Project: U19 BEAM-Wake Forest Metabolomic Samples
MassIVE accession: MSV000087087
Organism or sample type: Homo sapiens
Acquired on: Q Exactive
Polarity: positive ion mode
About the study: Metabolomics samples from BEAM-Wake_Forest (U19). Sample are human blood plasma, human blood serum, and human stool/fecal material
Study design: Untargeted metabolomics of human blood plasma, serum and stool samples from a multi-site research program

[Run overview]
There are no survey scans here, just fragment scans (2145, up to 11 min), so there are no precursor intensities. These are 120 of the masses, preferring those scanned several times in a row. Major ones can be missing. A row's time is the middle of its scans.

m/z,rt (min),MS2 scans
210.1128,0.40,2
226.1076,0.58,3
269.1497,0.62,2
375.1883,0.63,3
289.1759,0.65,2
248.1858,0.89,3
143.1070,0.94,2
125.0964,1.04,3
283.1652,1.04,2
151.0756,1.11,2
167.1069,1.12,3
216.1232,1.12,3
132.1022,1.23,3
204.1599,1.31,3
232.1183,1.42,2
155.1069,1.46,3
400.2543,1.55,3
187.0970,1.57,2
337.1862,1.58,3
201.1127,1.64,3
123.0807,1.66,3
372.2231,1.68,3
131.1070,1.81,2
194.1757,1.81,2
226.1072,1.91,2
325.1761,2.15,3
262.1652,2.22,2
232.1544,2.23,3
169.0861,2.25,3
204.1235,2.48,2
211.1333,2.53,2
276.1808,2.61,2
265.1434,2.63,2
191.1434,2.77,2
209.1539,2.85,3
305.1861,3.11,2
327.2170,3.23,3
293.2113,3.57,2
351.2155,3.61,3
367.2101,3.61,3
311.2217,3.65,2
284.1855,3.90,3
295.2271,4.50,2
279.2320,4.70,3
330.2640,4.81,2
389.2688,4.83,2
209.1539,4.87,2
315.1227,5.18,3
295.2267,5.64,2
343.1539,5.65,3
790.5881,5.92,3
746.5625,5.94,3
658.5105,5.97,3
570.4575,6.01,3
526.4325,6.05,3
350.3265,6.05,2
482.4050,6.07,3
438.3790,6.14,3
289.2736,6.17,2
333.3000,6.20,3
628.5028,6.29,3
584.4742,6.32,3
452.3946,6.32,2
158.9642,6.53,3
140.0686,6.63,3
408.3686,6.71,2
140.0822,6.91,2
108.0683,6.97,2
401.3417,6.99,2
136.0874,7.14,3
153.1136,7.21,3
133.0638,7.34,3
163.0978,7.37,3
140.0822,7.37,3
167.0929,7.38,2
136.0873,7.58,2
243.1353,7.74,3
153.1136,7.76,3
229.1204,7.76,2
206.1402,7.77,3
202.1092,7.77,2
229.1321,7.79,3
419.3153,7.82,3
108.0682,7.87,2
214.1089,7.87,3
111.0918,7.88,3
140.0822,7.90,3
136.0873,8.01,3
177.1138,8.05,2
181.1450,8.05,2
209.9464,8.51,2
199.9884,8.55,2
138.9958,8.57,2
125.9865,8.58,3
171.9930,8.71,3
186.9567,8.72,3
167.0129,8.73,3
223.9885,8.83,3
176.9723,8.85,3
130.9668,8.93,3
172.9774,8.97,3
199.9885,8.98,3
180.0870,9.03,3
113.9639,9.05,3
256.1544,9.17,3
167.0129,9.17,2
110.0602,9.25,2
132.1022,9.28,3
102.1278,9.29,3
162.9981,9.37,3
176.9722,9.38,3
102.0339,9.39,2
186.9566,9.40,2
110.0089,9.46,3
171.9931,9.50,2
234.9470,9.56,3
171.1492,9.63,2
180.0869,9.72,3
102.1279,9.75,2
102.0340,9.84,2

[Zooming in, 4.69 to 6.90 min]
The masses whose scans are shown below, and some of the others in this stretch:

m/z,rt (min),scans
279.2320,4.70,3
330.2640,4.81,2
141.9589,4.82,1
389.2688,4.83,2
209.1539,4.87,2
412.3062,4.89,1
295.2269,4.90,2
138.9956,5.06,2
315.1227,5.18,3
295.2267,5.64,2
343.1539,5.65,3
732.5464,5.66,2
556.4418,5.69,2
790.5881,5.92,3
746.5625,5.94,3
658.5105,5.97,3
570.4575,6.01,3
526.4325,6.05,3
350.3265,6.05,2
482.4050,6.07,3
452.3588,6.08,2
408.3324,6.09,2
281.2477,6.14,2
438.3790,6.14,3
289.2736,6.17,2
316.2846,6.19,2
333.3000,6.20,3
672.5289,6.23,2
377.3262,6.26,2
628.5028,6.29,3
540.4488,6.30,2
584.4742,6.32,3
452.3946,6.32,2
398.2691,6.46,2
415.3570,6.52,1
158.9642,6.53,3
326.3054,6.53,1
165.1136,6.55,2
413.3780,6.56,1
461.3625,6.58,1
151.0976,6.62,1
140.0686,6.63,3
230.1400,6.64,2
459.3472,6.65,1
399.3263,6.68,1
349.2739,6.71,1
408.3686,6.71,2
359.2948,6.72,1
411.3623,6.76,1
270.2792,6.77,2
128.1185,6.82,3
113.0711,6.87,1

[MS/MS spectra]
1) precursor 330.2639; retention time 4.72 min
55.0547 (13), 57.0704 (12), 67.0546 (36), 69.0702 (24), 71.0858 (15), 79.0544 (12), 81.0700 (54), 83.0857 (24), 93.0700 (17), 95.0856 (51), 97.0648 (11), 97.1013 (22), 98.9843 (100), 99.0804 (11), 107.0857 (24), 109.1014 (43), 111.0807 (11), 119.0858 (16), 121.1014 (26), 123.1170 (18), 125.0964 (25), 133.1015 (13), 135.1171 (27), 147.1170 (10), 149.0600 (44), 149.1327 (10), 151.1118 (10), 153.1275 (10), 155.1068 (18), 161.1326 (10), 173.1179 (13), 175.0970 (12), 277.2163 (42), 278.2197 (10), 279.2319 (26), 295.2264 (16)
Ion C18H36NO4+, likely [M+NH4]+ of C18H32O4; structure open.
Peaks:
  295.2264 C18H31O3+ (H2O + NH3 lost)
  277.2163 C18H29O2+ (2 H2O + NH3 lost)
  175.0970 C8H15O4+
  173.1179 C9H17O3+
  161.1326 C12H17+
  155.1068 C9H15O2+
  153.1275 C10H17O+
  151.1118 C10H15O+
  149.1327 C11H17+
  149.0600 C9H9O2+
  147.1170 C11H15+
  135.1171 C10H15+
  133.1015 C10H13+
  125.0964 C8H13O+
  123.1170 C9H15+
  121.1014 C9H13+
  119.0858 C9H11+
  111.0807 C7H11O+
  109.1014 C8H13+
  107.0857 C8H11+
  99.0804 C6H11O+
  97.1013 C7H13+
  97.0648 C6H9O+
  95.0856 C7H11+
  93.0700 C7H9+
  83.0857 C6H11+
  81.0700 C6H9+
  79.0544 C6H7+
  71.0858 C5H11+
  69.0702 C5H9+
  67.0546 C5H7+
  57.0704 C4H9+
  55.0547 C4H7+

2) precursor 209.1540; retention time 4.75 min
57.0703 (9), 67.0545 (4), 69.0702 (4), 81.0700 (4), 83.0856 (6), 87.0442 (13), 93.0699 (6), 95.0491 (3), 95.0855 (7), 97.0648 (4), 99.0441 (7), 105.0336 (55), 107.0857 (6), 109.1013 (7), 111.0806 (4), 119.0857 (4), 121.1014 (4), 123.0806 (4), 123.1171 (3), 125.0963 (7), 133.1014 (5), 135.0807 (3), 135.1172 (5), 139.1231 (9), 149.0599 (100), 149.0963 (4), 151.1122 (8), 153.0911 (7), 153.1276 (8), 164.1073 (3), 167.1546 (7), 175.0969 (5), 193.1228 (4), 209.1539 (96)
Ion C13H21O2+, likely [M+H]+ of C13H20O2; structure open.

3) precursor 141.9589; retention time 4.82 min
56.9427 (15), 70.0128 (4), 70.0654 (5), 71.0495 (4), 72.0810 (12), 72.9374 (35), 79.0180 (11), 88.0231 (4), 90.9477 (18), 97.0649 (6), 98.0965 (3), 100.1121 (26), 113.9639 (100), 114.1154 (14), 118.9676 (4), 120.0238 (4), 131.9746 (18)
Reads as inorganic or metal-containing ion.

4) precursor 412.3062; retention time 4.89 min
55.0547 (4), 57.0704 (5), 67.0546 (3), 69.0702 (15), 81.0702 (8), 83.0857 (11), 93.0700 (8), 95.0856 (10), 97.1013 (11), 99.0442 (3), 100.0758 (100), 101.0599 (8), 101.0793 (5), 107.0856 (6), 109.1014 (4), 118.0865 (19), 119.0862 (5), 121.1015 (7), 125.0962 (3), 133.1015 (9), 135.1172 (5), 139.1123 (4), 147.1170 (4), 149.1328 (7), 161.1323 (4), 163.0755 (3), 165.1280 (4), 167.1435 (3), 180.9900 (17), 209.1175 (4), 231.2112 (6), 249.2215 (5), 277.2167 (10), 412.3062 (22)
Ion C23H42NO5+, likely [M+H]+ of C23H41NO5; structure open. Likely class: Carboxylic acids and derivatives.
Peaks:
  412.3062 C23H42NO5+ precursor
  277.2167 C18H29O2+
  249.2215 C17H29O+
  231.2112 C17H27+
  209.1175 C12H17O3+
  161.1323 C12H17+
  149.1328 C11H17+
  147.1170 C11H15+
  139.1123 C9H15O+
  135.1172 C10H15+
  133.1015 C10H13+
  121.1015 C9H13+
  119.0862 C9H11+
  118.0865 C5H12NO2+
  109.1014 C8H13+
  107.0856 C8H11+
  101.0599 C5H9O2+
  100.0758 C5H10NO+
  97.1013 C7H13+
  95.0856 C7H11+
  93.0700 C7H9+
  83.0857 C6H11+
  81.0702 C6H9+
  69.0702 C5H9+
  57.0704 C4H9+
  55.0547 C4H7+

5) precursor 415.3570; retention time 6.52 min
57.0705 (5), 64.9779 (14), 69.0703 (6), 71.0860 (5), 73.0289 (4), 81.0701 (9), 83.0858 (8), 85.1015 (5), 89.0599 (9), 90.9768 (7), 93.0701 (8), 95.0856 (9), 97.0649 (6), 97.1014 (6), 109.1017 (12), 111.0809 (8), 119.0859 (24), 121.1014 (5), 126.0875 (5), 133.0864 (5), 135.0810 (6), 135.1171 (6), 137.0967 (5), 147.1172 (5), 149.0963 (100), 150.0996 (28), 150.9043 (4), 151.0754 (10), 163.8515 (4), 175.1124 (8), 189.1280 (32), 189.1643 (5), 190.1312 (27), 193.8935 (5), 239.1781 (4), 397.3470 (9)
Composition C28H47O2+; not identified further.
Peaks:
  397.3470 C28H45O+ (H2O lost)
  189.1643 C14H21+
  189.1280 C13H17O+
  175.1124 C12H15O+
  151.0754 C9H11O2+
  149.0963 C10H13O+
  147.1172 C11H15+
  137.0967 C9H13O+
  135.1171 C10H15+
  135.0810 C9H11O+
  121.1014 C9H13+
  119.0859 C9H11+
  111.0809 C7H11O+
  109.1017 C8H13+
  97.1014 C7H13+
  97.0649 C6H9O+
  95.0856 C7H11+
  93.0701 C7H9+
  85.1015 C6H13+
  83.0858 C6H11+
  81.0701 C6H9+
  73.0289 C3H5O2+
  71.0860 C5H11+
  69.0703 C5H9+
  57.0705 C4H9+

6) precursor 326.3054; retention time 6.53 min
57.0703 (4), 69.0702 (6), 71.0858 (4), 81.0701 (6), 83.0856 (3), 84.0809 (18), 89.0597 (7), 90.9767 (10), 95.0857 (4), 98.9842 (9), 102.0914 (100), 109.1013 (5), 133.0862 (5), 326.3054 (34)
Composition C20H40NO2+; not identified further.
Peaks:
  326.3054 C20H40NO2+ precursor
  109.1013 C8H13+
  102.0914 C5H12NO+
  84.0809 C5H10N+
  81.0701 C6H9+
  69.0702 C5H9+

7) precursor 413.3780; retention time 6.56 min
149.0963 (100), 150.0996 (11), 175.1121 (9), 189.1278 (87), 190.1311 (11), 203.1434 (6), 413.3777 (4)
Composition C29H49O+; not identified further. Likely class: Prenol lipids.
Peaks:
  413.3777 C29H49O+ precursor
  203.1434 C14H19O+
  189.1278 C13H17O+
  175.1121 C12H15O+
  149.0963 C10H13O+

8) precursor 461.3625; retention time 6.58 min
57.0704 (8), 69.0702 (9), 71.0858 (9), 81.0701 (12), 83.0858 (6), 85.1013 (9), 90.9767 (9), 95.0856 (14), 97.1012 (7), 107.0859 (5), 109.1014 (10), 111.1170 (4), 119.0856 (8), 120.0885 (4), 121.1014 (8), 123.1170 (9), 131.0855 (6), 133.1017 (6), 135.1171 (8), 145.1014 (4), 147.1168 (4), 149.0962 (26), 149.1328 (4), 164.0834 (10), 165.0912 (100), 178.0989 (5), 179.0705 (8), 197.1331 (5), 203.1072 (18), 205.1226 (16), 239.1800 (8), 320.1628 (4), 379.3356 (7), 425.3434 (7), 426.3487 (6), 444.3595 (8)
Composition C29H49O4+; not identified further. Likely class: Prenol lipids.
Peaks:
  425.3434 C29H45O2+ (2 H2O lost)
  379.3356 C28H43+
  239.1800 C18H23+
  205.1226 C13H17O2+
  203.1072 C13H15O2+
  197.1331 C15H17+
  179.0705 C10H11O3+
  165.0912 C10H13O2+
  149.1328 C11H17+
  149.0962 C10H13O+
  145.1014 C11H13+
  135.1171 C10H15+
  133.1017 C10H13+
  131.0855 C10H11+
  123.1170 C9H15+
  121.1014 C9H13+
  119.0856 C9H11+
  109.1014 C8H13+
  107.0859 C8H11+
  97.1012 C7H13+
  95.0856 C7H11+
  85.1013 C6H13+
  83.0858 C6H11+
  81.0701 C6H9+
  71.0858 C5H11+
  69.0702 C5H9+
  57.0704 C4H9+

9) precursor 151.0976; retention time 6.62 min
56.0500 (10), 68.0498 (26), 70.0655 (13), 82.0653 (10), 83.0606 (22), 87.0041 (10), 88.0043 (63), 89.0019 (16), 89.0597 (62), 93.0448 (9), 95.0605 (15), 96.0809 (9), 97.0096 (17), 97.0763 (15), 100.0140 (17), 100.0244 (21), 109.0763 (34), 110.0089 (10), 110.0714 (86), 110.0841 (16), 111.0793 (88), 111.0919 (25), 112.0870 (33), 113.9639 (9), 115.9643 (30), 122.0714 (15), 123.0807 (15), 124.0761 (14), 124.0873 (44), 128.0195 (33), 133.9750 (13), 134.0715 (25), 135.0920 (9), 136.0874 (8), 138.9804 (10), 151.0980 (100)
Composition C7H11N4+; not identified further.
Peaks:
  151.0980 C7H11N4+ precursor
  134.0715 C7H8N3+ (NH3 lost)
  124.0873 C6H10N3+ (HCN lost)
  122.0714 C6H8N3+ (CH3N lost)
  112.0870 C5H10N3+ (C2HN lost)
  111.0919 C6H11N2+ (CN2 lost)
  110.0714 C5H8N3+ (C2H3N lost)
  109.0763 C6H9N2+ (CH2N2 lost)
  97.0763 C5H9N2+ (C2H2N2 lost)
  96.0809 C6H10N+ (CHN3 lost)
  95.0605 C5H7N2+ (C2H4N2 lost)
  93.0448 C5H5N2+ (C2H6N2 lost)
  83.0606 C4H7N2+ (C3H4N2 lost)
  82.0653 C5H8N+ (C2H3N3 lost)
  70.0655 C4H8N+ (C3H3N3 lost)
  68.0498 C4H6N+ (C3H5N3 lost)
  56.0500 C3H6N+ (C4H5N3 lost)

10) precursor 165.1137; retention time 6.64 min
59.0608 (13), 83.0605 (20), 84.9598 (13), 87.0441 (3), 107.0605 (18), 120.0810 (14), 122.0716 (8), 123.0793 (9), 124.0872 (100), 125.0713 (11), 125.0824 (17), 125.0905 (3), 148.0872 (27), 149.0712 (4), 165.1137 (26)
Composition C8H13N4+; not identified further.
Peaks:
  165.1137 C8H13N4+ precursor
  148.0872 C8H10N3+ (NH3 lost)
  125.0824 C5H9N4+ (C3H4 lost)
  124.0872 C6H10N3+ (C2H3N lost)
  122.0716 C6H8N3+ (C2H5N lost)
  107.0605 C6H7N2+ (C2H6N2 lost)
  83.0605 C4H7N2+ (C4H6N2 lost)
  59.0608 C2H7N2+

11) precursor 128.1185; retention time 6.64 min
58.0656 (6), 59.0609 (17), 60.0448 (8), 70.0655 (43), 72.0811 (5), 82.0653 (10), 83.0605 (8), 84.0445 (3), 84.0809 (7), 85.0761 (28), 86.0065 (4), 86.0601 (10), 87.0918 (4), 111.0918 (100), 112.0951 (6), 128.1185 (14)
Composition C6H14N3+; not identified further.
Chance of each structure for C6H13N3 [M+H]+:
  2-(2-methyl-4,5-dihydroimidazol-1-yl)ethanamine, CC1=NCCN1CCN 0.10
  not listed 0.90
Peaks:
  128.1185 C6H14N3+ precursor
  111.0918 C6H11N2+ (NH3 lost)
  87.0918 C4H11N2+ (C2H3N lost)
  85.0761 C4H9N2+ (C2H5N lost)
  84.0809 C5H10N+ (CH4N2 lost)
  83.0605 C4H7N2+ (C2H7N lost)
  82.0653 C5H8N+ (CH6N2 lost)
  72.0811 C4H10N+ (C2H4N2 lost)
  70.0655 C4H8N+ (C2H6N2 lost)
  59.0609 C2H7N2+ (C4H7N lost)
  58.0656 C3H8N+ (C3H6N2 lost)

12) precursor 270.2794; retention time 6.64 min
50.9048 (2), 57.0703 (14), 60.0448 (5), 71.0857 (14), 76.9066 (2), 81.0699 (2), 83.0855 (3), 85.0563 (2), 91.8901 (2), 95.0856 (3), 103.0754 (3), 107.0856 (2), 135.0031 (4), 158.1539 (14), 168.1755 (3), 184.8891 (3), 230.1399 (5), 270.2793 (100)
Ion C17H36NO+, likely [M+H]+ of C17H35NO; structure open.
Chance of each structure for C17H35NO [M+H]+:
  N-octylnonanamide, CCCCCCCCNC(=O)CCCCCCCC 0.14
  N,N-bis(2-ethylhexyl)formamide, CCCCC(CC)CN(C=O)CC(CC)CCCC 0.12
  N,N-dioctylformamide, CCCCCCCCN(C=O)CCCCCCCC 0.04
  7-methyl-N-octyloctanamide, CCCCCCCCNC(=O)CCCCCC(C)C 0.04
  not listed 0.66
Peaks:
  270.2793 C17H36NO+ precursor
  168.1755 C11H22N+
  158.1539 C9H20NO+
  107.0856 C8H11+
  95.0856 C7H11+
  83.0855 C6H11+
  81.0699 C6H9+
  71.0857 C5H11+
  60.0448 C2H6NO+
  57.0703 C4H9+

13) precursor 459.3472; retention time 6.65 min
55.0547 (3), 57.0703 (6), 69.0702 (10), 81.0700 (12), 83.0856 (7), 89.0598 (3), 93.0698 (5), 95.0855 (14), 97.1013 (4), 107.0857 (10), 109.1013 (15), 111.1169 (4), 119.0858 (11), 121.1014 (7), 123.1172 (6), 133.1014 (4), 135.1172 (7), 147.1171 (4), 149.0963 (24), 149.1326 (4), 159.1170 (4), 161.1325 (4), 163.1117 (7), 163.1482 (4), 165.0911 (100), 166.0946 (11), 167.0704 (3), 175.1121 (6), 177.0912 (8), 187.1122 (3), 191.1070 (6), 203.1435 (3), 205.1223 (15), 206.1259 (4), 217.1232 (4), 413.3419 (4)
Composition C29H47O4+; not identified further.
Peaks:
  413.3419 C28H45O2+ (CH2O2 lost)
  205.1223 C13H17O2+
  191.1070 C12H15O2+
  177.0912 C11H13O2+
  175.1121 C12H15O+
  165.0911 C10H13O2+
  163.1117 C11H15O+
  161.1325 C12H17+
  159.1170 C12H15+
  149.1326 C11H17+
  149.0963 C10H13O+
  147.1171 C11H15+
  135.1172 C10H15+
  133.1014 C10H13+
  123.1172 C9H15+
  121.1014 C9H13+
  119.0858 C9H11+
  111.1169 C8H15+
  109.1013 C8H13+
  107.0857 C8H11+
  97.1013 C7H13+
  95.0855 C7H11+
  93.0698 C7H9+
  83.0856 C6H11+
  81.0700 C6H9+
  69.0702 C5H9+
  57.0703 C4H9+

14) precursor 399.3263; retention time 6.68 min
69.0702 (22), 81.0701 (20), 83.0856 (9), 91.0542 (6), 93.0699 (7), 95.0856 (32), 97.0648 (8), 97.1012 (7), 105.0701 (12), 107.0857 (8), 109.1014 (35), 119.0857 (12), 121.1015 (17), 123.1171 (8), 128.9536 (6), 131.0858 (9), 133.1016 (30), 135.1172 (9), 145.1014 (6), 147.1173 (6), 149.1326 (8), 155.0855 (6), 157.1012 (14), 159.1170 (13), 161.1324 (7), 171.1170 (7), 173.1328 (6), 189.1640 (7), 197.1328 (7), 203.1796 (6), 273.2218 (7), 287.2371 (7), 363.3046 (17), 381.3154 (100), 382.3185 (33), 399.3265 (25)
Composition C27H43O2+; not identified further.
Peaks:
  399.3265 C27H43O2+ precursor
  381.3154 C27H41O+ (H2O lost)
  363.3046 C27H39+ (2 H2O lost)
  287.2371 C20H31O+
  273.2218 C19H29O+
  203.1796 C15H23+
  197.1328 C15H17+
  189.1640 C14H21+
  173.1328 C13H17+
  171.1170 C13H15+
  161.1324 C12H17+
  159.1170 C12H15+
  157.1012 C12H13+
  155.0855 C12H11+
  149.1326 C11H17+
  147.1173 C11H15+
  145.1014 C11H13+
  135.1172 C10H15+
  133.1016 C10H13+
  131.0858 C10H11+
  123.1171 C9H15+
  121.1015 C9H13+
  119.0857 C9H11+
  109.1014 C8H13+
  107.0857 C8H11+
  105.0701 C8H9+
  97.1012 C7H13+
  97.0648 C6H9O+
  95.0856 C7H11+
  93.0699 C7H9+
  91.0542 C7H7+
  83.0856 C6H11+
  81.0701 C6H9+
  69.0702 C5H9+

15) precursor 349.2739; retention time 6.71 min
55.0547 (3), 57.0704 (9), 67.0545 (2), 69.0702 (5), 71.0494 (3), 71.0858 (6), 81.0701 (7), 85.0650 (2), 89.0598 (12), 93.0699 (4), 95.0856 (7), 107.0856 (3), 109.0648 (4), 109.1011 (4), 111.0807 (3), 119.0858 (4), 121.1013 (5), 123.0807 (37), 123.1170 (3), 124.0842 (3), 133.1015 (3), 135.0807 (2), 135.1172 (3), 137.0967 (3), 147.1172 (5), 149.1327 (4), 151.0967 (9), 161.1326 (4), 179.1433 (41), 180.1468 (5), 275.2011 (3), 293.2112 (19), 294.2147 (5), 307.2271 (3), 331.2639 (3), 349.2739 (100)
Composition C22H37O3+; not identified further.
Peaks:
  349.2739 C22H37O3+ precursor
  331.2639 C22H35O2+ (H2O lost)
  307.2271 C19H31O3+ (C3H6 lost)
  293.2112 C18H29O3+ (C4H8 lost)
  275.2011 C18H27O2+ (C4H10O lost)
  179.1433 C12H19O+
  161.1326 C12H17+
  149.1327 C11H17+
  147.1172 C11H15+
  137.0967 C9H13O+
  135.1172 C10H15+
  135.0807 C9H11O+
  133.1015 C10H13+
  123.1170 C9H15+
  123.0807 C8H11O+
  121.1013 C9H13+
  119.0858 C9H11+
  111.0807 C7H11O+
  109.1011 C8H13+
  109.0648 C7H9O+
  107.0856 C8H11+
  95.0856 C7H11+
  93.0699 C7H9+
  85.0650 C5H9O+
  81.0701 C6H9+
  71.0858 C5H11+
  71.0494 C4H7O+
  69.0702 C5H9+
  67.0545 C5H7+
  57.0704 C4H9+
  55.0547 C4H7+

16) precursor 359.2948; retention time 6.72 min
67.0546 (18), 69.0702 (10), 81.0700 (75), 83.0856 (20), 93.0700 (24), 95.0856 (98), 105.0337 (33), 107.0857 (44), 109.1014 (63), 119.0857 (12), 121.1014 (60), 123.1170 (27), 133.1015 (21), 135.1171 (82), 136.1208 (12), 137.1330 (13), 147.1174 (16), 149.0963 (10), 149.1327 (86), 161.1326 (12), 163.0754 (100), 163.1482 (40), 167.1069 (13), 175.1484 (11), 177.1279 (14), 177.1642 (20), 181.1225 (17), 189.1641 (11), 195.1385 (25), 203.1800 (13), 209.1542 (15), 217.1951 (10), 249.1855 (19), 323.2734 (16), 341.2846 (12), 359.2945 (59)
Likely Lithocholic acid, CC(CCC(=O)O)C1CCC2C3CCC4CC(O)CCC4(C)C3CCC12C or a close isomer (C24H40O3, [M+H-H2O]+). Likely class: Steroids and steroid derivatives.
Chance of each structure for C24H40O3 [M+H-H2O]+:
  Lithocholic acid, CC(CCC(=O)O)C1CCC2C3CCC4CC(O)CCC4(C)C3CCC12C 0.30
  CC(CCC(=O)O)C1CCC2C3CCC4CCCC(O)C4(C)C3CCC12C 0.04
  7alpha-Hydroxy-5beta-cholan-24-oic Acid, CC(CCC(=O)O)C1CCC2C3C(O)CC4CCCCC4(C)C3CCC12C 0.03
  not listed 0.63
Peaks:
  359.2945 C24H39O2+ precursor
  341.2846 C24H37O+ (H2O lost)
  323.2734 C24H35+ (2 H2O lost)
  249.1855 C16H25O2+
  217.1951 C16H25+
  209.1542 C13H21O2+
  203.1800 C15H23+
  195.1385 C12H19O2+
  189.1641 C14H21+
  181.1225 C11H17O2+
  177.1642 C13H21+
  177.1279 C12H17O+
  175.1484 C13H19+
  167.1069 C10H15O2+
  163.1482 C12H19+
  163.0754 C10H11O2+
  161.1326 C12H17+
  149.1327 C11H17+
  149.0963 C10H13O+
  147.1174 C11H15+
  137.1330 C10H17+
  135.1171 C10H15+
  133.1015 C10H13+
  123.1170 C9H15+
  121.1014 C9H13+
  119.0857 C9H11+
  109.1014 C8H13+
  107.0857 C8H11+
  105.0337 C7H5O+
  95.0856 C7H11+
  93.0700 C7H9+
  83.0856 C6H11+
  81.0700 C6H9+
  69.0702 C5H9+
  67.0546 C5H7+

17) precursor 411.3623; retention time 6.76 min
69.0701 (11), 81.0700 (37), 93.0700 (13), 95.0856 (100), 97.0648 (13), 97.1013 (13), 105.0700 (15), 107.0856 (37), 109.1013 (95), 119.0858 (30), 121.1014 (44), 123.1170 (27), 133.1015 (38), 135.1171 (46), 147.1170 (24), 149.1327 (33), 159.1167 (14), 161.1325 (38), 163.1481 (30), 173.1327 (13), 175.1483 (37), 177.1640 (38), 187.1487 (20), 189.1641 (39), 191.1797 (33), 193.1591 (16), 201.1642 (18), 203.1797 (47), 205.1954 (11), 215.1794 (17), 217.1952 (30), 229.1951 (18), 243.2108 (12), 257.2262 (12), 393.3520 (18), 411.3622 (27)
Level 3: related to the [M+H-H2O]+ ion of Beta-Boswellic acid, CC1CCC2(C)CCC3(C)C(=CCC4C5(C)CCC(O)C(C)(C(=O)O)C5CCC43C)C2C1C, with -CO (-27.9949 Da). That gives C29H47O+. The scaffold is a hypothesis.
Peaks:
  411.3622 C29H47O+ precursor
  217.1952 C16H25+
  215.1794 C16H23+
  205.1954 C15H25+
  203.1797 C15H23+
  201.1642 C15H21+
  193.1591 C13H21O+
  191.1797 C14H23+
  189.1641 C14H21+
  187.1487 C14H19+
  177.1640 C13H21+
  175.1483 C13H19+
  173.1327 C13H17+
  163.1481 C12H19+
  161.1325 C12H17+
  159.1167 C12H15+
  149.1327 C11H17+
  147.1170 C11H15+
  135.1171 C10H15+
  133.1015 C10H13+
  123.1170 C9H15+
  121.1014 C9H13+
  119.0858 C9H11+
  109.1013 C8H13+
  107.0856 C8H11+
  105.0700 C8H9+
  95.0856 C7H11+
  93.0700 C7H9+
  81.0700 C6H9+
  69.0701 C5H9+

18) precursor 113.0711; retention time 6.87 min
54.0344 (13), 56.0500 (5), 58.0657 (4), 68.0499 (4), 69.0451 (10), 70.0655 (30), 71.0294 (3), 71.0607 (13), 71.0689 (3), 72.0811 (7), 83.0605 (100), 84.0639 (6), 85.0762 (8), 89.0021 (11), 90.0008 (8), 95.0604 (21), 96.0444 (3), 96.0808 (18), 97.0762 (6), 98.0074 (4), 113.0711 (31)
Ion C5H9N2O+, likely [M+H]+ of C5H8N2O; structure open.
Peaks:
  113.0711 C5H9N2O+ precursor
  95.0604 C5H7N2+ (H2O lost)
  85.0762 C4H9N2+ (CO lost)
  83.0605 C4H7N2+ (CH2O lost)
  71.0607 C3H7N2+ (C2H2O lost)
  70.0655 C4H8N+ (HNCO lost)
  69.0451 C3H5N2+ (C2H4O lost)
  68.0499 C4H6N+ (CH3NO lost)
  56.0500 C3H6N+ (C2H3NO lost)
  54.0344 C3H4N+ (C2H5NO lost)

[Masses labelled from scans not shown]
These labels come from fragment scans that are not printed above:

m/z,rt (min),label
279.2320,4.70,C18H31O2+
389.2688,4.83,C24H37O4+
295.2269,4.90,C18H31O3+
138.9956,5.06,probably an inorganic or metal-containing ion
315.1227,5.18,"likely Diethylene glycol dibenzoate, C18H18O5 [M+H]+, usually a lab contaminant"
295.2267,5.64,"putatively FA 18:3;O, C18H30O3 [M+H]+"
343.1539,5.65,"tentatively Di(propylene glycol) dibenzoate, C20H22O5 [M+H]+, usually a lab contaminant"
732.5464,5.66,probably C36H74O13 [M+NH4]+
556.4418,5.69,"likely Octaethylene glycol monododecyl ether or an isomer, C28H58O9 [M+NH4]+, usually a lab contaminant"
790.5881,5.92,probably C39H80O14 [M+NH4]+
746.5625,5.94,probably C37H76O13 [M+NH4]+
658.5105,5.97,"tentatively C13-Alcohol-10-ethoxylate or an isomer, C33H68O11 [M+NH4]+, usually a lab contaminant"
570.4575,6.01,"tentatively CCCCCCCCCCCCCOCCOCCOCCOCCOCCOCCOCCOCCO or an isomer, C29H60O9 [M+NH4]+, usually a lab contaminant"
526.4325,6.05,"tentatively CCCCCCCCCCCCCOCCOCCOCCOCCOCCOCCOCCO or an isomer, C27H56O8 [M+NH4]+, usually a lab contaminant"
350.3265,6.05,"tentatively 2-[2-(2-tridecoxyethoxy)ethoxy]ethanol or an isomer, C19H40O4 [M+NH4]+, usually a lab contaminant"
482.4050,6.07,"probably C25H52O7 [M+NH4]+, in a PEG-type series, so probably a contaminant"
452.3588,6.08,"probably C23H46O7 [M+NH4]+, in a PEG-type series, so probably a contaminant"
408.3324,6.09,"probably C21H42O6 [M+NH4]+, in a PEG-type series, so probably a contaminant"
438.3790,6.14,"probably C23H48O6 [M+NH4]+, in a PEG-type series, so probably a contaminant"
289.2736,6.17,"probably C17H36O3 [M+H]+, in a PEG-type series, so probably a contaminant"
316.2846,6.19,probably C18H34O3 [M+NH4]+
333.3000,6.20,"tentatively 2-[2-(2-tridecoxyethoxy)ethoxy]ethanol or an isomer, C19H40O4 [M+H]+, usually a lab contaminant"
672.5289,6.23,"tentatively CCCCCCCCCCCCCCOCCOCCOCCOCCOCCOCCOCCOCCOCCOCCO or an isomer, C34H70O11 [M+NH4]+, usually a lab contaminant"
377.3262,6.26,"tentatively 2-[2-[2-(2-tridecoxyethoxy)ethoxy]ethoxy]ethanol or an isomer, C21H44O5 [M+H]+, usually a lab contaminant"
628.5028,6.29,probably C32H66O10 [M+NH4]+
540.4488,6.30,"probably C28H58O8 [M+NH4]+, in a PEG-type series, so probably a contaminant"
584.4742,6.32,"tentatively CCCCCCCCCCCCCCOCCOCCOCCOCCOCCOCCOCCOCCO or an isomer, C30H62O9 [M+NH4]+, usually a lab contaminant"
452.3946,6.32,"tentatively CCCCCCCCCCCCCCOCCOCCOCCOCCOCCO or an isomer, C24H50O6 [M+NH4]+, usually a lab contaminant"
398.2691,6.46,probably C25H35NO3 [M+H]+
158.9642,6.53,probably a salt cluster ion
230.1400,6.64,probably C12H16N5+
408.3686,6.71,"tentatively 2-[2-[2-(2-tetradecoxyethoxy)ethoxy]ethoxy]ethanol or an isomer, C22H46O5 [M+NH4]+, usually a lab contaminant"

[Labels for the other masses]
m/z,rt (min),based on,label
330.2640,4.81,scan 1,probably C18H32O4 [M+NH4]+
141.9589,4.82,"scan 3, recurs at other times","probably an inorganic or metal-containing ion (perhaps background, or a peak's tail)"
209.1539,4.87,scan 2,probably C13H20O2 [M+H]+
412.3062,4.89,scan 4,probably C23H41NO5 [M+H]+
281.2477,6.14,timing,probably [M+H-H2O]+ of the molecule that gives 316.2846 (C18H34O3)
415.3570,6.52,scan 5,C28H47O2+
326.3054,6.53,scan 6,C20H40NO2+
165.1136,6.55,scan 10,C8H13N4+
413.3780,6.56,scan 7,C29H49O+
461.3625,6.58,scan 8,C29H49O4+
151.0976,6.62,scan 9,C7H11N4+
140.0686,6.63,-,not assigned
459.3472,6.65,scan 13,C29H47O4+
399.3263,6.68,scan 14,C27H43O2+
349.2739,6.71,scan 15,C22H37O3+
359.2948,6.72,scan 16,"likely Lithocholic acid or an isomer, C24H40O3 [M+H-H2O]+"
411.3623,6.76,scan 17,C29H47O+
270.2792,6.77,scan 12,probably C17H35NO [M+H]+
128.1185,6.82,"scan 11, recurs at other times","C6H14N3+ (perhaps background, or a peak's tail)"
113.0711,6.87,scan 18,probably C5H8N2O [M+H]+

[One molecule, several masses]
- At 6.19 min, 2 masses probably come from one molecule, C18H34O3: 316.2846 [M+NH4]+ and 281.2477 [M+H-H2O]+.